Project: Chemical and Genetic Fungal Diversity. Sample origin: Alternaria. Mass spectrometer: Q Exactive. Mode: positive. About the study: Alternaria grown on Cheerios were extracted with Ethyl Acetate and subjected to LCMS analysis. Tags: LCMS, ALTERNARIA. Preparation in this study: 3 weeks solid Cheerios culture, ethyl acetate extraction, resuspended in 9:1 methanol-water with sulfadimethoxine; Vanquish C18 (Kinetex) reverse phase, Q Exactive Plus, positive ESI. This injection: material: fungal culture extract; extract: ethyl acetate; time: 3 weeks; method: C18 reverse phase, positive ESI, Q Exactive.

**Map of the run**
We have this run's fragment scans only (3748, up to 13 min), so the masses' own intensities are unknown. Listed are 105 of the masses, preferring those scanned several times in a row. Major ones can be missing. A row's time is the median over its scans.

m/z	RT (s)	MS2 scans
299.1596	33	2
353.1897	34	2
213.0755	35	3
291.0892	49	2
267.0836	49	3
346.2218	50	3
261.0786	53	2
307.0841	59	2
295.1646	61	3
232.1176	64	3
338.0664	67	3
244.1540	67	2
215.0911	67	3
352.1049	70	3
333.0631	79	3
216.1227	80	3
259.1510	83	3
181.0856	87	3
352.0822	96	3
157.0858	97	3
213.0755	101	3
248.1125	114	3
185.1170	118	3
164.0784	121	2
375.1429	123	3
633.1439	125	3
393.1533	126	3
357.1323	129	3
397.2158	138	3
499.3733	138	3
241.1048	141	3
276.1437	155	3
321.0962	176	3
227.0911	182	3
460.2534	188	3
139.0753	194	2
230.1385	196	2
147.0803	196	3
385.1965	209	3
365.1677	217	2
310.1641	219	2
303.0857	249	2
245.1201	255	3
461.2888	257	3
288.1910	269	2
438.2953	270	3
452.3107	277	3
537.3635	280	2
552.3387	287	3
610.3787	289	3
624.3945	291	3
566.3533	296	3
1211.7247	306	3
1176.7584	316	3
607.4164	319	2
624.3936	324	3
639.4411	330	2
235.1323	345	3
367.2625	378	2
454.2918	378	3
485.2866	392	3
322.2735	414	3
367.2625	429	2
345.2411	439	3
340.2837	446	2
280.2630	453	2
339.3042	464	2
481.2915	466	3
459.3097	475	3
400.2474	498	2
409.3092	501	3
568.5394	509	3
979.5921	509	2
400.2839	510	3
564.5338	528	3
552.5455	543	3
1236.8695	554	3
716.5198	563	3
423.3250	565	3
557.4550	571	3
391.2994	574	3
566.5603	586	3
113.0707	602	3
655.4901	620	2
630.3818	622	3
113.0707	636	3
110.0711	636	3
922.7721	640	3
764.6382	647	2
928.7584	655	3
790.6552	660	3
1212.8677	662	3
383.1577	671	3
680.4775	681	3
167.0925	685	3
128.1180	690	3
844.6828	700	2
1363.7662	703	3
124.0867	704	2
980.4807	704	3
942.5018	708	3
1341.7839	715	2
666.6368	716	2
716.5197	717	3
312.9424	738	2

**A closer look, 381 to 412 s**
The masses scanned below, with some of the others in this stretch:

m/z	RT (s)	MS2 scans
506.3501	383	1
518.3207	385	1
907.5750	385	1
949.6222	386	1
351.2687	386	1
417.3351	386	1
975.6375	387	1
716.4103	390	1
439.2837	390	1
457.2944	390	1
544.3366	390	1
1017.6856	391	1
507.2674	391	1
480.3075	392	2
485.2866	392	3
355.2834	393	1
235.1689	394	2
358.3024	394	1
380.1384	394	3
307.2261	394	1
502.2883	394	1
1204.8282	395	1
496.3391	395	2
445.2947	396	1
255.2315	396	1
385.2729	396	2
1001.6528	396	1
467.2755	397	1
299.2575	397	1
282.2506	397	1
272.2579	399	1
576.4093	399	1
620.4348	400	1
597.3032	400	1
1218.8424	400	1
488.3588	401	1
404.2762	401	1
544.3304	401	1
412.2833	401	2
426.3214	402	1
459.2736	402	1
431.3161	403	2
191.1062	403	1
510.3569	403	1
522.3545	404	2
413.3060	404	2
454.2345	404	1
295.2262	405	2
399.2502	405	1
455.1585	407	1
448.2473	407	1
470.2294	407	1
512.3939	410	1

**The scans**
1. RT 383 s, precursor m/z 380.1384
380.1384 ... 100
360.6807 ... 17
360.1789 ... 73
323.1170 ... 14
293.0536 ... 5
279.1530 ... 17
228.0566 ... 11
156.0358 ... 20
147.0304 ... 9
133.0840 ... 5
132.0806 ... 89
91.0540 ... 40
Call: [M+H]+ of C24H17N3O2; probably Benzomalvin B, CN1C(=O)c2ccccc2-n2c(nc3ccccc3c2=O)C1=Cc1ccccc1 or a near isomer. Estimated probability 0.77. Likely class: Pyrimidodiazepines.
Assigned peaks:
380.1384 C24H18N3O2+ precursor
323.1170 C22H15N2O+ (C2H3NO lost)
147.0304 C8H5NO2+•
132.0806 C9H10N+
91.0540 C7H7+
Ranked candidates for C24H17N3O2 [M+H]+:
0.44 Benzomalvin B, CN1C(=O)c2ccccc2-n2c(nc3ccccc3c2=O)C1=Cc1ccccc1
0.56 none of these

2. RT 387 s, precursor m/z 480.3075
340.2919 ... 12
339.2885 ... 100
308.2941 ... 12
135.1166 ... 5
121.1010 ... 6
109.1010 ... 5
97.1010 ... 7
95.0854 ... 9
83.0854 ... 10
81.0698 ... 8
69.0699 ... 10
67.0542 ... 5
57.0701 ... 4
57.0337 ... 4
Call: Level 3: LPE 18:1 | C23H46NO7P | [M+H]+. Double-bond position and branching are not determined.
Assigned peaks:
339.2885 C21H39O3+
308.2941 C20H38NO+
135.1166 C10H15+
121.1010 C9H13+
109.1010 C8H13+
97.1010 C7H13+
95.0854 C7H11+
83.0854 C6H11+
81.0698 C6H9+
69.0699 C5H9+
67.0542 C5H7+
57.0701 C4H9+
57.0337 C3H5O+

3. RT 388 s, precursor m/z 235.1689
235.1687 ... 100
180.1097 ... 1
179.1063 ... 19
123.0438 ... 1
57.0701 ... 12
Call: [M+H]+ of C15H22O2, probably 3,5-Ditert-butyl-4-hydroxybenzaldehyde, CC(C)(C)c1cc(C=O)cc(C(C)(C)C)c1O. Estimated probability 0.88.
Assigned peaks:
235.1687 C15H23O2+ precursor
179.1063 C11H15O2+ from *c1cc(C=O)cc(C(C)(C)C)c1O
123.0438 C7H7O2+
57.0701 C4H9+ from *C(C)(C)C
Ranked candidates for C15H22O2 [M+H]+:
0.88 3,5-Ditert-butyl-4-hydroxybenzaldehyde, CC(C)(C)c1cc(C=O)cc(C(C)(C)C)c1O
0.06 3,5-Di-tert-butylsalicylaldehyde, CC(C)(C)c1cc(C=O)c(O)c(C(C)(C)C)c1
0.06 none of these

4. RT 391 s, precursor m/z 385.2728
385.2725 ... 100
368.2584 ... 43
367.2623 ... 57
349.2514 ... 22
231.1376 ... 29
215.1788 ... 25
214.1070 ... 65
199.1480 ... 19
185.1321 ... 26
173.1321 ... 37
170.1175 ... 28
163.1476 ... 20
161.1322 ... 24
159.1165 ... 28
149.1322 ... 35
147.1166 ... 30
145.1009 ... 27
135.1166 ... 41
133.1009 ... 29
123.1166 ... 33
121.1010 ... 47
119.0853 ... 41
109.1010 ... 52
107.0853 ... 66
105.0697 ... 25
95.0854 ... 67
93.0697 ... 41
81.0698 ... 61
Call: Neutral losses: H2O to 367.2623, 2 H2O to 349.2514. Small ions: 173.1321 C13H17+, 170.1175 C9H16NO2+, 163.1476 C12H19+, 161.1322 C12H17+, 159.1165 C12H15+, 149.1322 C11H17+, 147.1166 C11H15+, 145.1009 C11H13+, 135.1166 C10H15+, 133.1009 C10H13+, 123.1166 C9H15+, 121.1010 C9H13+, 119.0853 C9H11+, 109.1010 C8H13+, 107.0853 C8H11+, 105.0697 C8H9+, 95.0854 C7H11+, 93.0697 C7H9+, 81.0698 C6H9+. No confident formula. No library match.

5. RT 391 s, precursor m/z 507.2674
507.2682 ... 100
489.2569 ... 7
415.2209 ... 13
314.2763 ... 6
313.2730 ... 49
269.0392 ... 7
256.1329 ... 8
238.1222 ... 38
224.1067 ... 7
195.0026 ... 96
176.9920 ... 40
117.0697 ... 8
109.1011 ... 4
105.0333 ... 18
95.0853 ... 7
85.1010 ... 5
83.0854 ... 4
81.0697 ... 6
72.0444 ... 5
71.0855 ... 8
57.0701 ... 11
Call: Likely the lipid LPG 16:0 (C22H45O9P, [M+Na]+). Estimated probability 0.88.
Assigned peaks:
507.2682 C22H45NaO9P+ precursor
489.2569 C22H43NaO8P+ (H2O lost)
415.2209 C19H37NaO6P+ (C3H8O3 lost)
313.2730 C19H37O3+
269.0392 C6H15NaO8P+
195.0026 C3H9NaO6P+
176.9920 C3H7NaO5P+
117.0697 C9H9+
109.1011 C8H13+
105.0333 C7H5O+
95.0853 C7H11+
85.1010 C6H13+
83.0854 C6H11+
81.0697 C6H9+
71.0855 C5H11+
57.0701 C4H9+

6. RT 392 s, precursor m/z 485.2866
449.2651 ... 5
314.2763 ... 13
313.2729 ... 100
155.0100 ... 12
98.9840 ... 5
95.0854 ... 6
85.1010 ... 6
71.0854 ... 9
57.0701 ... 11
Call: Comes out with scan 5, and the two masses fit one molecule, C22H45O9P, as [M+Na]+ there and [M+H]+ here. Tentatively the lipid LPG 16:0 (C22H45O9P, [M+H]+). Estimated probability 0.69.
Assigned peaks:
449.2651 C22H42O7P+ (2 H2O lost)
313.2729 C19H37O3+
155.0100 C3H8O5P+
98.9840 H4O4P+
95.0854 C7H11+
85.1010 C6H13+
71.0854 C5H11+
57.0701 C4H9+

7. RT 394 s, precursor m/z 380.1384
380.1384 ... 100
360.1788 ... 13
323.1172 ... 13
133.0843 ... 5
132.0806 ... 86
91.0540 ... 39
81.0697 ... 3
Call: [M+H]+ of C24H17N3O2, probably Benzomalvin B, CN1C(=O)c2ccccc2-n2c(nc3ccccc3c2=O)C1=Cc1ccccc1. Estimated probability 0.70. Likely class: Pyrimidodiazepines.
Assigned peaks:
380.1384 C24H18N3O2+ precursor
323.1172 C22H15N2O+ (C2H3NO lost)
132.0806 C9H10N+
91.0540 C7H7+ benzyl/tropylium
81.0697 C6H9+
Ranked candidates for C24H17N3O2 [M+H]+:
0.70 Benzomalvin B, CN1C(=O)c2ccccc2-n2c(nc3ccccc3c2=O)C1=Cc1ccccc1
0.30 none of these

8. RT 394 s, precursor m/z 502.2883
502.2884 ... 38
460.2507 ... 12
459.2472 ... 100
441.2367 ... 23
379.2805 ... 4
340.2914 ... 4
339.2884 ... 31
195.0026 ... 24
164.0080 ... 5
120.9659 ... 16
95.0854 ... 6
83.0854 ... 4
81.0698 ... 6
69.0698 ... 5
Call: Appears at about the same time as scan 2, and the two masses fit one molecule, C23H46NO7P, as [M+H]+ there and [M+Na]+ here. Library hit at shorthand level: LPE 18:1 | C23H46NO7P | [M+Na]+. Belongs to lysophosphatidylethanolamine.
Assigned peaks:
502.2884 C23H46NNaO7P+ precursor
459.2472 C21H41NaO7P+ (C2H5N lost)
441.2367 C21H39NaO6P+ (C2H7NO lost)
379.2805 C21H40NaO4+
339.2884 C21H39O3+
195.0026 C3H9NaO6P+
164.0080 C2H8NNaO4P+
95.0854 C7H11+
83.0854 C6H11+
81.0698 C6H9+

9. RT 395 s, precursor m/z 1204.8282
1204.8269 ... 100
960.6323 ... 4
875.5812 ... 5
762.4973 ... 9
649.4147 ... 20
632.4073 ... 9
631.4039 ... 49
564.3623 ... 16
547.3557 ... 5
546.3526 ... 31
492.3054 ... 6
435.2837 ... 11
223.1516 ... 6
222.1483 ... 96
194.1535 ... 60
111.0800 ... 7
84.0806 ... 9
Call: Formula C61H109N11O13, ion [M+H]+. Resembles Leucinostatin B (CCC(=O)CC(O)CC(C)CC(NC(=O)C1CC(C)CN1C(=O)C=CC(C)CC)C(=O)NC(C(=O)NC(C)(C)C(=O)NC(CC(C)C)C(=O)NC(CC(C)C)C(=O)NC(C)(C)C(=O)NC(C)(C)C(=O)NCCC(=O)NC(C)CNC)C(O)C(C)C) but not peak for peak; possibly an isomer.
Assigned peaks:
1204.8269 C61H110N11O13+ precursor
492.3054 C26H42N3O6+
435.2837 C24H39N2O5+
222.1483 C13H20NO2+
194.1535 C12H20NO+
111.0800 C7H11O+
84.0806 C5H10N+

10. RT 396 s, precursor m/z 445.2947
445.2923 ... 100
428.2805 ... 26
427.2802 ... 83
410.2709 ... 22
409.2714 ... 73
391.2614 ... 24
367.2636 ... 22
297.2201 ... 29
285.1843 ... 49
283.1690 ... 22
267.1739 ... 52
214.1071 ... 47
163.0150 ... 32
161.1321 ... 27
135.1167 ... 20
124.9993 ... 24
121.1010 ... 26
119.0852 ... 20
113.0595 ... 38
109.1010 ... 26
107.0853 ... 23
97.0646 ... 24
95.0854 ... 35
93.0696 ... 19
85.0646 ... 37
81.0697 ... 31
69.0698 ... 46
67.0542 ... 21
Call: Likely formula C27H40O5 ([M+H]+, ion C27H41O5+). Estimated probability 0.89.
Assigned peaks:
445.2923 C27H41O5+ precursor
391.2614 C27H35O2+ (3 H2O lost)
367.2636 C25H35O2+ (C2H6O3 lost)
297.2201 C21H29O+
285.1843 C19H25O2+
283.1690 C19H23O2+
267.1739 C19H23O+
161.1321 C12H17+
135.1167 C10H15+
121.1010 C9H13+
119.0852 C9H11+
113.0595 C6H9O2+
109.1010 C8H13+
107.0853 C8H11+
97.0646 C6H9O+
95.0854 C7H11+
93.0696 C7H9+
85.0646 C5H9O+
81.0697 C6H9+
69.0698 C5H9+
67.0542 C5H7+

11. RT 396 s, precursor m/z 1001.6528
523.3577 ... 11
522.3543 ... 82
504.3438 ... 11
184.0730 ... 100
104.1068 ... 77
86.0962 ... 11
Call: Small ions: 104.1068 C5H14NO+, 86.0962 C5H12N+. Commonly read as 104.1068 (choline), though other structures fit. No confident formula. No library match.

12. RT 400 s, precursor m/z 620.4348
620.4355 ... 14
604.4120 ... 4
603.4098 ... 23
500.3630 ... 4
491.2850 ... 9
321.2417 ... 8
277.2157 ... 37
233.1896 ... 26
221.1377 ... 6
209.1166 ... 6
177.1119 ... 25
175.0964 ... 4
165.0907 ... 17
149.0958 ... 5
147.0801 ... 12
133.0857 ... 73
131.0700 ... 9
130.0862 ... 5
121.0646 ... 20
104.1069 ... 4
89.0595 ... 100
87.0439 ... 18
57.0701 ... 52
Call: Composition C32H62NO10+; not identified further. Estimated probability 1.00.
Assigned peaks:
620.4355 C32H62NO10+ precursor
603.4098 C32H59O10+ (NH3 lost)
491.2850 C24H43O10+
321.2417 C20H33O3+
277.2157 C18H29O2+
233.1896 C16H25O+
221.1377 C10H21O5+
209.1166 C12H17O3+
177.1119 C8H17O4+
175.0964 C8H15O4+
165.0907 C10H13O2+
149.0958 C10H13O+
147.0801 C10H11O+
133.0857 C6H13O3+
131.0700 C6H11O3+
121.0646 C8H9O+
89.0595 C4H9O2+
87.0439 C4H7O2+
57.0701 C4H9+

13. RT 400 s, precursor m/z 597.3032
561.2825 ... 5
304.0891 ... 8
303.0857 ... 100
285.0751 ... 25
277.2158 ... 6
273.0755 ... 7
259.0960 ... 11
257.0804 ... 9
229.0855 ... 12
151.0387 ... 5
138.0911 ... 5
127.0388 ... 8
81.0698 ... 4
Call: Composition C34H45O9+; not identified further. Estimated probability 0.95.
Assigned peaks:
561.2825 C34H41O7+ (2 H2O lost)
303.0857 C16H15O6+
285.0751 C16H13O5+
277.2158 C18H29O2+
273.0755 C15H13O5+
259.0960 C15H15O4+
257.0804 C15H13O4+
229.0855 C14H13O3+
151.0387 C8H7O3+
127.0388 C6H7O3+
81.0698 C6H9+

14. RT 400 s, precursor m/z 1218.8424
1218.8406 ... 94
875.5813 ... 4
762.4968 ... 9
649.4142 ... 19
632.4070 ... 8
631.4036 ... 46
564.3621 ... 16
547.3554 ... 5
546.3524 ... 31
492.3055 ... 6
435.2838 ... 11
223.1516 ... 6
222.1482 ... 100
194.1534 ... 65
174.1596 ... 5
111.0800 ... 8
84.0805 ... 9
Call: Level 2: Leucinostatin A | C62H111N11O13 | [M+H]+ | CCC(=O)CC(O)CC(C)CC(NC(=O)C1CC(C)CN1C(=O)C=CC(C)CC)C(=O)NC(C(=O)NC(C)(C)C(=O)NC(CC(C)C)C(=O)NC(CC(C)C)C(=O)NC(C)(C)C(=O)NC(C)(C)C(=O)NCCC(=O)NC(C)CN(C)C)C(O)C(C)C No standard was run, so an isomer is possible. (Organic acids and derivatives > Peptidomimetics).
Assigned peaks:
1218.8406 C62H112N11O13+ precursor
492.3055 C26H42N3O6+
435.2838 C24H39N2O5+
222.1482 C13H20NO2+
194.1534 C12H20NO+
174.1596 C8H20N3O+
111.0800 C7H11O+

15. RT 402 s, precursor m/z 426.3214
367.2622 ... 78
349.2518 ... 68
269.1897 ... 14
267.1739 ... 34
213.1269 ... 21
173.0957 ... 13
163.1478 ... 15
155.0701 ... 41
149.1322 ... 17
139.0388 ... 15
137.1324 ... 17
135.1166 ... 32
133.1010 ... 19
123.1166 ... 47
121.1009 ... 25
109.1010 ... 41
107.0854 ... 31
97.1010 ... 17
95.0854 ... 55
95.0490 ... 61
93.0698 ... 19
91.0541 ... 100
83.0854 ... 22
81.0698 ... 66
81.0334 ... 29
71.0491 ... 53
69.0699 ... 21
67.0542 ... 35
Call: Likely formula C24H40O5 ([M+NH4]+, ion C24H44NO5+). Estimated probability 0.97.
Assigned peaks:
213.1269 C15H17O+
173.0957 C12H13O+
163.1478 C12H19+
155.0701 C8H11O3+
149.1322 C11H17+
139.0388 C7H7O3+
137.1324 C10H17+
135.1166 C10H15+
133.1010 C10H13+
123.1166 C9H15+
121.1009 C9H13+
109.1010 C8H13+
107.0854 C8H11+
97.1010 C7H13+
95.0854 C7H11+
95.0490 C6H7O+
93.0698 C7H9+
91.0541 C7H7+
83.0854 C6H11+
81.0698 C6H9+
81.0334 C5H5O+
71.0491 C4H7O+
69.0699 C5H9+
67.0542 C5H7+

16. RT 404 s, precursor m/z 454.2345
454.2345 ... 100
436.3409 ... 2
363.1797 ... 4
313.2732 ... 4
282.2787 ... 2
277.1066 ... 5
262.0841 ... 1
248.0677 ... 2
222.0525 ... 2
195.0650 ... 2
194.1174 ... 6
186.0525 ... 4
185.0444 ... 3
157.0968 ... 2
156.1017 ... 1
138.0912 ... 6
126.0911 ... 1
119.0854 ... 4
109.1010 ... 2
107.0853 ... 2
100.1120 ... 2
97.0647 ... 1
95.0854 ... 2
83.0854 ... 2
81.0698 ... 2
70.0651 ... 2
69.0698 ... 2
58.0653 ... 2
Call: Candidate ion formulas, none certain: C23H37NO6P+, score 0.60. If C23H37NO6P+: fragments: 262.0841 C10H17NO5P+, 248.0677 C9H15NO5P+, 222.0525 C7H13NO5P+, 194.1174 C11H16NO2+, 186.0525 C4H13NO5P+, 156.1017 C8H14NO2+, 138.0912 C8H12NO+, 126.0911 C7H12NO+, 119.0854 C9H11+, 109.1010 C8H13+, 107.0853 C8H11+, 100.1120 C6H14N+, 97.0647 C6H9O+, 95.0854 C7H11+, 83.0854 C6H11+, 81.0698 C6H9+, 70.0651 C4H8N+, 69.0698 C5H9+, 58.0653 C3H8N+. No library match.

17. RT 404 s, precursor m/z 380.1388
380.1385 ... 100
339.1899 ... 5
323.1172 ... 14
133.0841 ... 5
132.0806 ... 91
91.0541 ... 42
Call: [M+H]+ of C24H17N3O2, probably Benzomalvin B, CN1C(=O)c2ccccc2-n2c(nc3ccccc3c2=O)C1=Cc1ccccc1. Estimated probability 0.72. Likely class: Pyrimidodiazepines.
Assigned peaks:
380.1385 C24H18N3O2+ precursor
323.1172 C22H15N2O+ (C2H3NO lost)
132.0806 C9H10N+
91.0541 C7H7+ benzyl/tropylium
Ranked candidates for C24H17N3O2 [M+H]+:
0.72 Benzomalvin B, CN1C(=O)c2ccccc2-n2c(nc3ccccc3c2=O)C1=Cc1ccccc1
0.28 none of these

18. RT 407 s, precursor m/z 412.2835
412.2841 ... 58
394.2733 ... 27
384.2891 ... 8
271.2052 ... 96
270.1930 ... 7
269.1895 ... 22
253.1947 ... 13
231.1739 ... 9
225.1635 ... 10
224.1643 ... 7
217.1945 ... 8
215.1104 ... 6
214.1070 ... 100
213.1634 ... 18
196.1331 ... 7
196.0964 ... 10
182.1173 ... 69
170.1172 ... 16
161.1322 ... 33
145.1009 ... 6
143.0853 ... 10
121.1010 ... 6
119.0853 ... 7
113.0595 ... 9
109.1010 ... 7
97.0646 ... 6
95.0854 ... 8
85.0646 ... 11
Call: Likely formula C26H37NO3 ([M+H]+, ion C26H38NO3+). Estimated probability 0.81.
Assigned peaks:
412.2841 C26H38NO3+ precursor
394.2733 C26H36NO2+ (H2O lost)
384.2891 C25H38NO2+ (CO lost)
271.2052 C19H27O+
269.1895 C19H25O+
253.1947 C19H25+
231.1739 C16H23O+
225.1635 C17H21+
224.1643 C13H22NO2+
217.1945 C16H25+
213.1634 C16H21+
196.1331 C11H18NO2+
196.0964 C10H14NO3+
182.1173 C10H16NO2+
170.1172 C9H16NO2+
161.1322 C12H17+
145.1009 C11H13+
143.0853 C11H11+
121.1010 C9H13+
119.0853 C9H11+
113.0595 C6H9O2+
109.1010 C8H13+
97.0646 C6H9O+
95.0854 C7H11+
85.0646 C5H9O+

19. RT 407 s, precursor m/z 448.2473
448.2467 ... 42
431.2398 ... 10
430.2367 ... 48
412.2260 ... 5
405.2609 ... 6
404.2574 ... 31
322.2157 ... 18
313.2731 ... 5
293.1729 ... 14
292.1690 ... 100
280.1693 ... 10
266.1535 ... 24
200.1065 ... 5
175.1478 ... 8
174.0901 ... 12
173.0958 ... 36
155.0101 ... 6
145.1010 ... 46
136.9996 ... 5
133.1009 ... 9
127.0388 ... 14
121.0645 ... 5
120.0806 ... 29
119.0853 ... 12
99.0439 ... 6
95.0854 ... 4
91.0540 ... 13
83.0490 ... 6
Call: Composition C28H34NO4+; not identified further. Estimated probability 1.00.
Assigned peaks:
448.2467 C28H34NO4+ precursor
430.2367 C28H32NO3+ (H2O lost)
412.2260 C28H30NO2+ (2 H2O lost)
404.2574 C27H34NO2+ (CO2 lost)
322.2157 C22H28NO+
292.1690 C20H22NO+
280.1693 C19H22NO+
266.1535 C18H20NO+
200.1065 C13H14NO+
175.1478 C13H19+
174.0901 C11H12NO+
173.0958 C12H13O+
145.1010 C11H13+
133.1009 C10H13+
127.0388 C6H7O3+
121.0645 C8H9O+
120.0806 C8H10N+
119.0853 C9H11+
99.0439 C5H7O2+
95.0854 C7H11+
91.0540 C7H7+
83.0490 C5H7O+

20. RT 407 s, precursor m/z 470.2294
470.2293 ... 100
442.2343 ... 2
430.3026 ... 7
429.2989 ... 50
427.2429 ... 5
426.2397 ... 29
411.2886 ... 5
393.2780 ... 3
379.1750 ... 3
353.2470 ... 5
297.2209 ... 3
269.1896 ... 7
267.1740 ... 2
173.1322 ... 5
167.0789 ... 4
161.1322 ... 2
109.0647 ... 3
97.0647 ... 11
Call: Neutral losses: CO2 to 426.2397. Small ions: 173.1322 C13H17+, 109.0647 C7H9O+, 97.0647 C6H9O+. No confident formula. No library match.

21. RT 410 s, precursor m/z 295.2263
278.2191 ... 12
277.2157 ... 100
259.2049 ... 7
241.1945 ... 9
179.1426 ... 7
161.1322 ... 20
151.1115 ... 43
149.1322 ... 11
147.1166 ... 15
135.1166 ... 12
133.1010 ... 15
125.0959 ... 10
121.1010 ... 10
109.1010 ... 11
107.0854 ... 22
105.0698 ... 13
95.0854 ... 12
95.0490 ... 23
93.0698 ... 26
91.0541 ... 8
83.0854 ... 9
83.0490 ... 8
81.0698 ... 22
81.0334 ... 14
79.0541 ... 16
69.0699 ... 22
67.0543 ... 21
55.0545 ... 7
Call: Tentatively the lipid FA 18:3;O (C18H30O3, [M+H]+). Estimated probability 0.56.
Assigned peaks:
277.2157 C18H29O2+ (H2O lost)
259.2049 C18H27O+ (2 H2O lost)
241.1945 C18H25+ (3 H2O lost)
179.1426 C12H19O+
161.1322 C12H17+
151.1115 C10H15O+
149.1322 C11H17+
147.1166 C11H15+
135.1166 C10H15+
133.1010 C10H13+
125.0959 C8H13O+
121.1010 C9H13+
109.1010 C8H13+
107.0854 C8H11+
105.0698 C8H9+
95.0854 C7H11+
95.0490 C6H7O+
93.0698 C7H9+
91.0541 C7H7+
83.0854 C6H11+
83.0490 C5H7O+
81.0698 C6H9+
81.0334 C5H5O+
79.0541 C6H7+
69.0699 C5H9+
67.0543 C5H7+
55.0545 C4H7+

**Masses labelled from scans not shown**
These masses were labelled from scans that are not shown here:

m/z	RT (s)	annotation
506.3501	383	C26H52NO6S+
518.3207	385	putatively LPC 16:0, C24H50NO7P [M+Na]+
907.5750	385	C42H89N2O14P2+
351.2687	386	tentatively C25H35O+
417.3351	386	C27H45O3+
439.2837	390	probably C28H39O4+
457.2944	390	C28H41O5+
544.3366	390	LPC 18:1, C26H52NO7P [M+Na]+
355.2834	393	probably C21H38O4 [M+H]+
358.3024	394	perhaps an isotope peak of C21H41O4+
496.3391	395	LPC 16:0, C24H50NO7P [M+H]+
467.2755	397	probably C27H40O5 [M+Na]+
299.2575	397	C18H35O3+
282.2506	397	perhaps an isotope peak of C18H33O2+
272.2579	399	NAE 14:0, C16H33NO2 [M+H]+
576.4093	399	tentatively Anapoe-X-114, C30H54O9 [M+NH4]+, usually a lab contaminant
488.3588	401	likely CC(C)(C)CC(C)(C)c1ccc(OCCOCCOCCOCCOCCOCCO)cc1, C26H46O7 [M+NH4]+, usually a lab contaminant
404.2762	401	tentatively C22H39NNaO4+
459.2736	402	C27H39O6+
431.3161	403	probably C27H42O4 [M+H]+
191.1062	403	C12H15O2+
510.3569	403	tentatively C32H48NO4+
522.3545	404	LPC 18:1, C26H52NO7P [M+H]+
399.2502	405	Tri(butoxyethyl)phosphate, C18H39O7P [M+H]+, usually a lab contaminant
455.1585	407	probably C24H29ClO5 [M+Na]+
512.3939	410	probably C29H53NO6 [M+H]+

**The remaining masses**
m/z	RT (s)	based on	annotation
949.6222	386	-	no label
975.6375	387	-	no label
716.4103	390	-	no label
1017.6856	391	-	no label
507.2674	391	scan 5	likely LPG 16:0, C22H45O9P [M+Na]+
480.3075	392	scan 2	LPE 18:1, C23H46NO7P [M+H]+
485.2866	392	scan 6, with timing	probably [M+H]+ of the molecule that gives 507.2674 (likely LPG 16:0)
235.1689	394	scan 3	likely 3,5-Ditert-butyl-4-hydroxybenzaldehyde, C15H22O2 [M+H]+, usually a lab contaminant
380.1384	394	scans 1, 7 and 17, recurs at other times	likely Benzomalvin B or an isomer, C24H17N3O2 [M+H]+ (perhaps background, or a peak's tail)
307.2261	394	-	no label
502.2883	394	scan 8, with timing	probably [M+Na]+ of the molecule that gives 480.3075 (LPE 18:1)
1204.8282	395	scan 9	tentatively Leucinostatin B or an isomer, C61H109N11O13 [M+H]+
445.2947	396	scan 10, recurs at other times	probably C27H40O5 [M+H]+ (perhaps background, or a peak's tail)
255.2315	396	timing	probably [M+H-NH3]+ of the molecule that gives 272.2579 (NAE 14:0)
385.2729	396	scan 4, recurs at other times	no label (perhaps background, or a peak's tail)
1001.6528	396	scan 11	no label
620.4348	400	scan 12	C32H62NO10+
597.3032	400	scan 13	C34H45O9+
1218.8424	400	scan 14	putatively Leucinostatin A or an isomer, C62H111N11O13 [M+H]+
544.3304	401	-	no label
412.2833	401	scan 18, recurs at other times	probably C26H37NO3 [M+H]+ (perhaps background, or a peak's tail)
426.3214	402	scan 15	probably C24H40O5 [M+NH4]+
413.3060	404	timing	probably [M+H-H2O]+ of the molecule that gives 431.3161 (C27H42O4)
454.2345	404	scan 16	no label
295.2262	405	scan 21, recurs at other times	tentatively FA 18:3;O, C18H30O3 [M+H]+ (perhaps background, or a peak's tail)
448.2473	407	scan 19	C28H34NO4+
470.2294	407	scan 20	no label

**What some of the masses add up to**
- At 391 s, 2 masses probably come from one molecule, likely LPG 16:0 (C22H45O9P): 507.2674 [M+Na]+ and 485.2866 [M+H]+.
- At 392 s, 2 masses probably come from one molecule, LPE 18:1 (C23H46NO7P): 480.3075 [M+H]+ and 502.2883 [M+Na]+.
- At 399 s, 2 masses probably come from one molecule, NAE 14:0 (C16H33NO2): 272.2579 [M+H]+ and 255.2315 [M+H-NH3]+.
- At 403 s, 2 masses probably come from one molecule, C27H42O4: 431.3161 [M+H]+ and 413.3060 [M+H-H2O]+.